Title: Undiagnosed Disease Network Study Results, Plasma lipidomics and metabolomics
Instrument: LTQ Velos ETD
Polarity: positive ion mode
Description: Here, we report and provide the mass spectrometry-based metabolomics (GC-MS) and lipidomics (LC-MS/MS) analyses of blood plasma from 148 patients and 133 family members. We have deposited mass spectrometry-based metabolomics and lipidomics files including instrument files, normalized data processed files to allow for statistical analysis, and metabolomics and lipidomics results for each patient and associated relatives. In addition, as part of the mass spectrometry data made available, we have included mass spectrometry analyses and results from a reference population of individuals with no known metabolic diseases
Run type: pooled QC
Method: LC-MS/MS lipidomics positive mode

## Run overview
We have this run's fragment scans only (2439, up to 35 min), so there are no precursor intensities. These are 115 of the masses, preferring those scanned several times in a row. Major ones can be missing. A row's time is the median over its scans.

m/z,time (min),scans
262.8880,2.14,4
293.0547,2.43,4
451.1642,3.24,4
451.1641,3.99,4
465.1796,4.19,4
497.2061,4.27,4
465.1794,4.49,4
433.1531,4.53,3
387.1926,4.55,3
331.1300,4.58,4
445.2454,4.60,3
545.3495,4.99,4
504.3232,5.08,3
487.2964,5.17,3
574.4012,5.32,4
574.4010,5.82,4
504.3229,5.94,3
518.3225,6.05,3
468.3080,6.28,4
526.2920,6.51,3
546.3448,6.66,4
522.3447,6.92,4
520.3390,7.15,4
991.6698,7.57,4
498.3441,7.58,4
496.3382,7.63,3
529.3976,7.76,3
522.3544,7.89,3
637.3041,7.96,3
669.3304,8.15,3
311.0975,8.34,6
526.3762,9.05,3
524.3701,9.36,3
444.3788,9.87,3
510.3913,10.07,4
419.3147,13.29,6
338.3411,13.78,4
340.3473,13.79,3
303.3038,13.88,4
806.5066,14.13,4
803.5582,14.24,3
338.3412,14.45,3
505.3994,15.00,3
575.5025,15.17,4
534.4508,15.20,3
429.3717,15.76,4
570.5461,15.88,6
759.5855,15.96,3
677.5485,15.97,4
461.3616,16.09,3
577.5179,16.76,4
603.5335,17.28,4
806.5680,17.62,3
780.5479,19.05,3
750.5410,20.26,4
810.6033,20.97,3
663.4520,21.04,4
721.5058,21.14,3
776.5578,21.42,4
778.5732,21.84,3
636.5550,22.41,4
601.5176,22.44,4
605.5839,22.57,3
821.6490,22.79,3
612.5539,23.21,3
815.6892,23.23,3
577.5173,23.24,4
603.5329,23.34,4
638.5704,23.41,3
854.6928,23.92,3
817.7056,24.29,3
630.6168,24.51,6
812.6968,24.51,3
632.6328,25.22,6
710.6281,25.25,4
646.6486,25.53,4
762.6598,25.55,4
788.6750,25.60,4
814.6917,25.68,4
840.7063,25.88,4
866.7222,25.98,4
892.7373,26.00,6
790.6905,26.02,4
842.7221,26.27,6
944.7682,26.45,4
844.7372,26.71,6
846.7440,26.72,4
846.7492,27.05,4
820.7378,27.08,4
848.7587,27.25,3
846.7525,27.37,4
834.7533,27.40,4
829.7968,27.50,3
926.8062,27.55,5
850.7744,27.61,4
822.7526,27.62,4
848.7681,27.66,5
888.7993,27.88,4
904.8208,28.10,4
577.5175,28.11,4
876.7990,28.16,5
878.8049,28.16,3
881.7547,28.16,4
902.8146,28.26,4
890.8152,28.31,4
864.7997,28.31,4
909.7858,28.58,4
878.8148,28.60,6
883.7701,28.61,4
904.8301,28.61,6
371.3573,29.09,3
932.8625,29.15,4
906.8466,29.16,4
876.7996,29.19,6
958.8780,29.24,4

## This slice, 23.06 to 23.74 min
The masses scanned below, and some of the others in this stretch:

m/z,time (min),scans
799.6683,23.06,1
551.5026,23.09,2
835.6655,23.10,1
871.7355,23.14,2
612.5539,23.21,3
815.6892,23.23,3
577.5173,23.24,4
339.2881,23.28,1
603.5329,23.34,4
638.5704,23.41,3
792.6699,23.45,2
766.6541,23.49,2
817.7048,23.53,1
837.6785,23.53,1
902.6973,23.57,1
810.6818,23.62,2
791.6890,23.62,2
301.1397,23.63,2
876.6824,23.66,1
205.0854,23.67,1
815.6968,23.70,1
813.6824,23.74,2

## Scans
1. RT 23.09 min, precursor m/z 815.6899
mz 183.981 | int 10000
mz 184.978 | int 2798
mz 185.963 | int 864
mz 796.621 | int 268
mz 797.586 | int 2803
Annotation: Ion formula probably C47H94N2O6P+. The selected precursor is its M+2 isotope peak.

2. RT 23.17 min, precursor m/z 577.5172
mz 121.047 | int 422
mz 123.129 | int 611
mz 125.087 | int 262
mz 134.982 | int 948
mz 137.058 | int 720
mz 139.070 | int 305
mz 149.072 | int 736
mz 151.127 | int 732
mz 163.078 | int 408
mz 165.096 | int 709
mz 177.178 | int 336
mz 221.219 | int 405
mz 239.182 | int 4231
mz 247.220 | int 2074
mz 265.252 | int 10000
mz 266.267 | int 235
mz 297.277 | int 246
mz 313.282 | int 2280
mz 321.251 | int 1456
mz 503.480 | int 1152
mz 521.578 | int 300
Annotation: Ion formula probably C37H69O4+.

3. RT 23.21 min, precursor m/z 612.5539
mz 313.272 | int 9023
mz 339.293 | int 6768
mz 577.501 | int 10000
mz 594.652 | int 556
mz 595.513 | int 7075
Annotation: Ion formula probably C37H74NO5+.

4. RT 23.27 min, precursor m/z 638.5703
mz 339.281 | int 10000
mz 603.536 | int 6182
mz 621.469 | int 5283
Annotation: Ion formula probably C39H76NO5+. Some main peaks are unassigned, so the spectrum may be mixed.

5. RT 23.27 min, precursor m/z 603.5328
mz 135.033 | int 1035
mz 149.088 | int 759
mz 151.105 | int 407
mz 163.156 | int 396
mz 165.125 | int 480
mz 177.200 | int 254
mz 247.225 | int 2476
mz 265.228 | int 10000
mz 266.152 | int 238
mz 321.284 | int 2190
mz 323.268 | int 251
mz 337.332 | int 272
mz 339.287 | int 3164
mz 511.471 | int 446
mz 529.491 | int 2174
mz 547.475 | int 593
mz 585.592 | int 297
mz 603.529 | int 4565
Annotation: Ion formula probably C39H71O4+. This scan alone may not settle the call. Some main peaks are unassigned, so the spectrum may be mixed.

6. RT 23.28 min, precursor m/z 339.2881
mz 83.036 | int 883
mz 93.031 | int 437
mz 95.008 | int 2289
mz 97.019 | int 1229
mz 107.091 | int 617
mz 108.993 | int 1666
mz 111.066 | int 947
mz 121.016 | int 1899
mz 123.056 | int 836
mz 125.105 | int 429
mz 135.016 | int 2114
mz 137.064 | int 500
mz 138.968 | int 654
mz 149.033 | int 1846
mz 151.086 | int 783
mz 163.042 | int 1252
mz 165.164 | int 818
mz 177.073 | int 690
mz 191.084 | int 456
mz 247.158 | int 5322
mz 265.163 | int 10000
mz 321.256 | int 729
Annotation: The ion is C21H39O3+. This scan alone may not settle the call. Some main peaks are unassigned, so the spectrum may be mixed.

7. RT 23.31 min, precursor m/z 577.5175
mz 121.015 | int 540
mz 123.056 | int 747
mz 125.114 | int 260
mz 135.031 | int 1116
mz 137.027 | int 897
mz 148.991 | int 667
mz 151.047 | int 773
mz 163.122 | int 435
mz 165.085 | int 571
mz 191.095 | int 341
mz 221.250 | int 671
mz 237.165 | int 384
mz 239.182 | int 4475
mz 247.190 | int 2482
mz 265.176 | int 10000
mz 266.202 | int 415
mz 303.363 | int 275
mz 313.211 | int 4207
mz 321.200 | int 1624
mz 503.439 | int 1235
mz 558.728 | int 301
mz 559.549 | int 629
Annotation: Ion formula probably C37H69O4+. This scan alone may not settle the call. Some main peaks are unassigned, so the spectrum may be mixed.

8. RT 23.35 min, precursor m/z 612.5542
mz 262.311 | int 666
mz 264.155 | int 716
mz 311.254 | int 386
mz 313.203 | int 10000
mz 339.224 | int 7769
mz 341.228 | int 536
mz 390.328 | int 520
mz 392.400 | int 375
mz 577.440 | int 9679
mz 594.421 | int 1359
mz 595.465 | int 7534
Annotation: The ion is C37H74NO5+. This scan alone may not settle the call.

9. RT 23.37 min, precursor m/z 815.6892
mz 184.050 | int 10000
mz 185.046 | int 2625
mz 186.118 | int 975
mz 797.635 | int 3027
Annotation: Tentatively the lipid SM 42:2;O2 (C47H93N2O6P, [M+H]+). The selected precursor is its M+2 isotope peak.

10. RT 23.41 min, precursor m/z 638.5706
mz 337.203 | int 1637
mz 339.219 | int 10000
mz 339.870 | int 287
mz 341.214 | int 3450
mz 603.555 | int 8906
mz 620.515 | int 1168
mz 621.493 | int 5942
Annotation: Ion formula probably C39H76NO5+.

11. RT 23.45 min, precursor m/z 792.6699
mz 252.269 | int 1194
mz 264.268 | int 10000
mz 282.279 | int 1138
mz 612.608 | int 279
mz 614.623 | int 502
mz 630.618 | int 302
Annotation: Probably HexCer 42:2;O2, C48H91NO8, as [M+H-H2O]+.
Assigned peaks: 252.269 C17H34N+; 264.268 C18H34N+; 282.279 C18H36NO+; 614.623 C42H80NO+

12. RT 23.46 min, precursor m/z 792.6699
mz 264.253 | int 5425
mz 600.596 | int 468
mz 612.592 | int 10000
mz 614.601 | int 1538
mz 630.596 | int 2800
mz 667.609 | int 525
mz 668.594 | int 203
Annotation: Probably HexCer 42:2;O2, C48H91NO8, as [M+H-H2O]+. This scan alone may not settle the call.
Assigned peaks: 612.592 C38H78NO4+; 614.601 C42H78O2+•; 630.596 C45H76N+

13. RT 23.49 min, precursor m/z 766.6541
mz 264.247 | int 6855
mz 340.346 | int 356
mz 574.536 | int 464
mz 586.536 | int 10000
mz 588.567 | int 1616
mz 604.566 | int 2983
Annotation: The ion is C46H88NO7+. This scan alone may not settle the call.

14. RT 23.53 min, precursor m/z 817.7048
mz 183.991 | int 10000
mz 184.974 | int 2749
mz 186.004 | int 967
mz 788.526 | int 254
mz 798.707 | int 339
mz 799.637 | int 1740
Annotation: Tentatively the lipid SM 42:1;O2 (C47H95N2O6P, [M+H]+). The selected precursor is its M+2 isotope peak.

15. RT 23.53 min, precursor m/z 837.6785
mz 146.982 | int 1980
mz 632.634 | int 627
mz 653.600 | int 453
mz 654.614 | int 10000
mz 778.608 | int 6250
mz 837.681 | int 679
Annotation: Probably SM 42:1;O2, C47H95N2O6P, as [M+Na]+.
Assigned peaks: 146.982 C2H5NaO4P+; 632.634 C42H82NO2+; 654.614 C42H81NNaO2+; 778.608 C44H86NNaO6P+; 837.681 C47H95N2NaO6P+ precursor

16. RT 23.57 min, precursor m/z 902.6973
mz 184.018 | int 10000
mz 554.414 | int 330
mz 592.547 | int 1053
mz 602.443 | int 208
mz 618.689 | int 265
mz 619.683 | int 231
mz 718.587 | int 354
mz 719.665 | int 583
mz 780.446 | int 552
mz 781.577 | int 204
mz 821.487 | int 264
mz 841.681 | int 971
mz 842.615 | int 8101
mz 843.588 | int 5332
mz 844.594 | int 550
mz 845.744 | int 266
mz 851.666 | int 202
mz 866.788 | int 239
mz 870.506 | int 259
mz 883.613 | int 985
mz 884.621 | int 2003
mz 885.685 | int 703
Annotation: Ion formula probably C54H97NO7P+. This scan alone may not settle the call.

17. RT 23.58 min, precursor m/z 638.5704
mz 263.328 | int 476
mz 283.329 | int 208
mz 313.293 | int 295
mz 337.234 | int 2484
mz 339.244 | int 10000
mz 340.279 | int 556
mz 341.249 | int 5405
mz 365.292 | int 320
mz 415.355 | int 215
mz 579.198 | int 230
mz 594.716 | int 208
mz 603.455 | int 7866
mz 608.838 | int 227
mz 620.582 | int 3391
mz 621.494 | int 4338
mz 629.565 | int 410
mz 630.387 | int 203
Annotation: The ion is C39H76NO5+. This scan alone may not settle the call.

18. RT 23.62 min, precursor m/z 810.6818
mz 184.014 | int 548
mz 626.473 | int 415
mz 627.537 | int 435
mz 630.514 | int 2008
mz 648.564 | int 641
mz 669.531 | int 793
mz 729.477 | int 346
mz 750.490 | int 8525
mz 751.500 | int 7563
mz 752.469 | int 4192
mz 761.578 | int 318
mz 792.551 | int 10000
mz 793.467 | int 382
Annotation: Ion formula probably C48H92NO8+. This scan alone may not settle the call. Some main peaks are unassigned, so the spectrum may be mixed.

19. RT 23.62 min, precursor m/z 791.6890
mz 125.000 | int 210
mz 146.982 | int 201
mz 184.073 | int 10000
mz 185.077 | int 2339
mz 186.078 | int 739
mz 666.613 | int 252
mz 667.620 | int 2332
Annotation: Tentatively the lipid SM 40:0;O2 (C45H93N2O6P, [M+H]+). The selected precursor is its M+2 isotope peak.

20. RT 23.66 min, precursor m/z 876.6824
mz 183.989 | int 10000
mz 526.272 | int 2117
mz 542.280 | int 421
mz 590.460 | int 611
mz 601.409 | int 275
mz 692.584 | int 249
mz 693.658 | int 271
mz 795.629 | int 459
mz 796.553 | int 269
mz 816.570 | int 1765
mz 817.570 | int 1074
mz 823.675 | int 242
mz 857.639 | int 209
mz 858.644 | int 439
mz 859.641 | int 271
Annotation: Ion formula probably C52H95NO7P+. This scan alone may not settle the call.

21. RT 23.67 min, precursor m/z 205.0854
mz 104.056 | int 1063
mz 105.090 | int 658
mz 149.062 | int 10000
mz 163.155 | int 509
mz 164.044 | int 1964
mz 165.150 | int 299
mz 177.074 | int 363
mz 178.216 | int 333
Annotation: Ion formula probably C12H13O3+. This scan alone may not settle the call. Some main peaks are unassigned, so the spectrum may be mixed.

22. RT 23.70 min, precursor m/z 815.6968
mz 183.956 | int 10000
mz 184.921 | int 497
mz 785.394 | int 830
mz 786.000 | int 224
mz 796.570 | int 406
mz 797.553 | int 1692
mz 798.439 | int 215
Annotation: Ion formula probably C47H96N2O6P+. This scan alone may not settle the call.

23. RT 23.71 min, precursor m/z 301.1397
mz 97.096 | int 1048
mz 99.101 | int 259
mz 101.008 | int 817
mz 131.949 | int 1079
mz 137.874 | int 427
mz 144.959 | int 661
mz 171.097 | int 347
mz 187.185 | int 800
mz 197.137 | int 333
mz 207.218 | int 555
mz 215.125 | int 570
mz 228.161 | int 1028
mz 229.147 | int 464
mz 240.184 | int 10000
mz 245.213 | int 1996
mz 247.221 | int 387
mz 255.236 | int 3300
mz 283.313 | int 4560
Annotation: Ion formula probably C16H22NaO4+. This ion alone may not settle the call.

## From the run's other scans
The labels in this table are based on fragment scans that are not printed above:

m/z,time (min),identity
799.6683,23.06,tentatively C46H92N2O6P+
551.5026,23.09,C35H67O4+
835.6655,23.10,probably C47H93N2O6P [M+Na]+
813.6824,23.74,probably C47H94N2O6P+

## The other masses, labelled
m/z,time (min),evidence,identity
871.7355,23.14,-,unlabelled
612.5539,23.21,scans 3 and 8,tentatively C37H74NO5+
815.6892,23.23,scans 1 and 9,perhaps an isotope peak of C47H94N2O6P+
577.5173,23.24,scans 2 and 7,tentatively C37H69O4+
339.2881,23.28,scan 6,probably C21H39O3+ (the spectrum may be mixed)
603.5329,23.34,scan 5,tentatively C39H71O4+ (the spectrum may be mixed)
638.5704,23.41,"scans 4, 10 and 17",tentatively C39H76NO5+ (the spectrum may be mixed)
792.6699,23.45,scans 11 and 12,"likely HexCer 42:2;O2, C48H91NO8 [M+H-H2O]+"
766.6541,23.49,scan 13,probably C46H88NO7+
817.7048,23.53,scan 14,perhaps an isotope peak of C47H96N2O6P+
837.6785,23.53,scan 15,"likely SM 42:1;O2, C47H95N2O6P [M+Na]+"
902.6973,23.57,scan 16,tentatively C54H97NO7P+
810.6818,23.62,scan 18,tentatively C48H92NO8+ (the spectrum may be mixed)
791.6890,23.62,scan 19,perhaps an isotope peak of C45H94N2O6P+
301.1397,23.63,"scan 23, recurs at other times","tentatively C16H22NaO4+ (perhaps background, or a peak's tail)"
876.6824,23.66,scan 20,tentatively C52H95NO7P+
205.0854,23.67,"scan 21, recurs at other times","tentatively C12H13O3+ (the spectrum may be mixed) (perhaps background, or a peak's tail)"
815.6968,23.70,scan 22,tentatively C47H96N2O6P+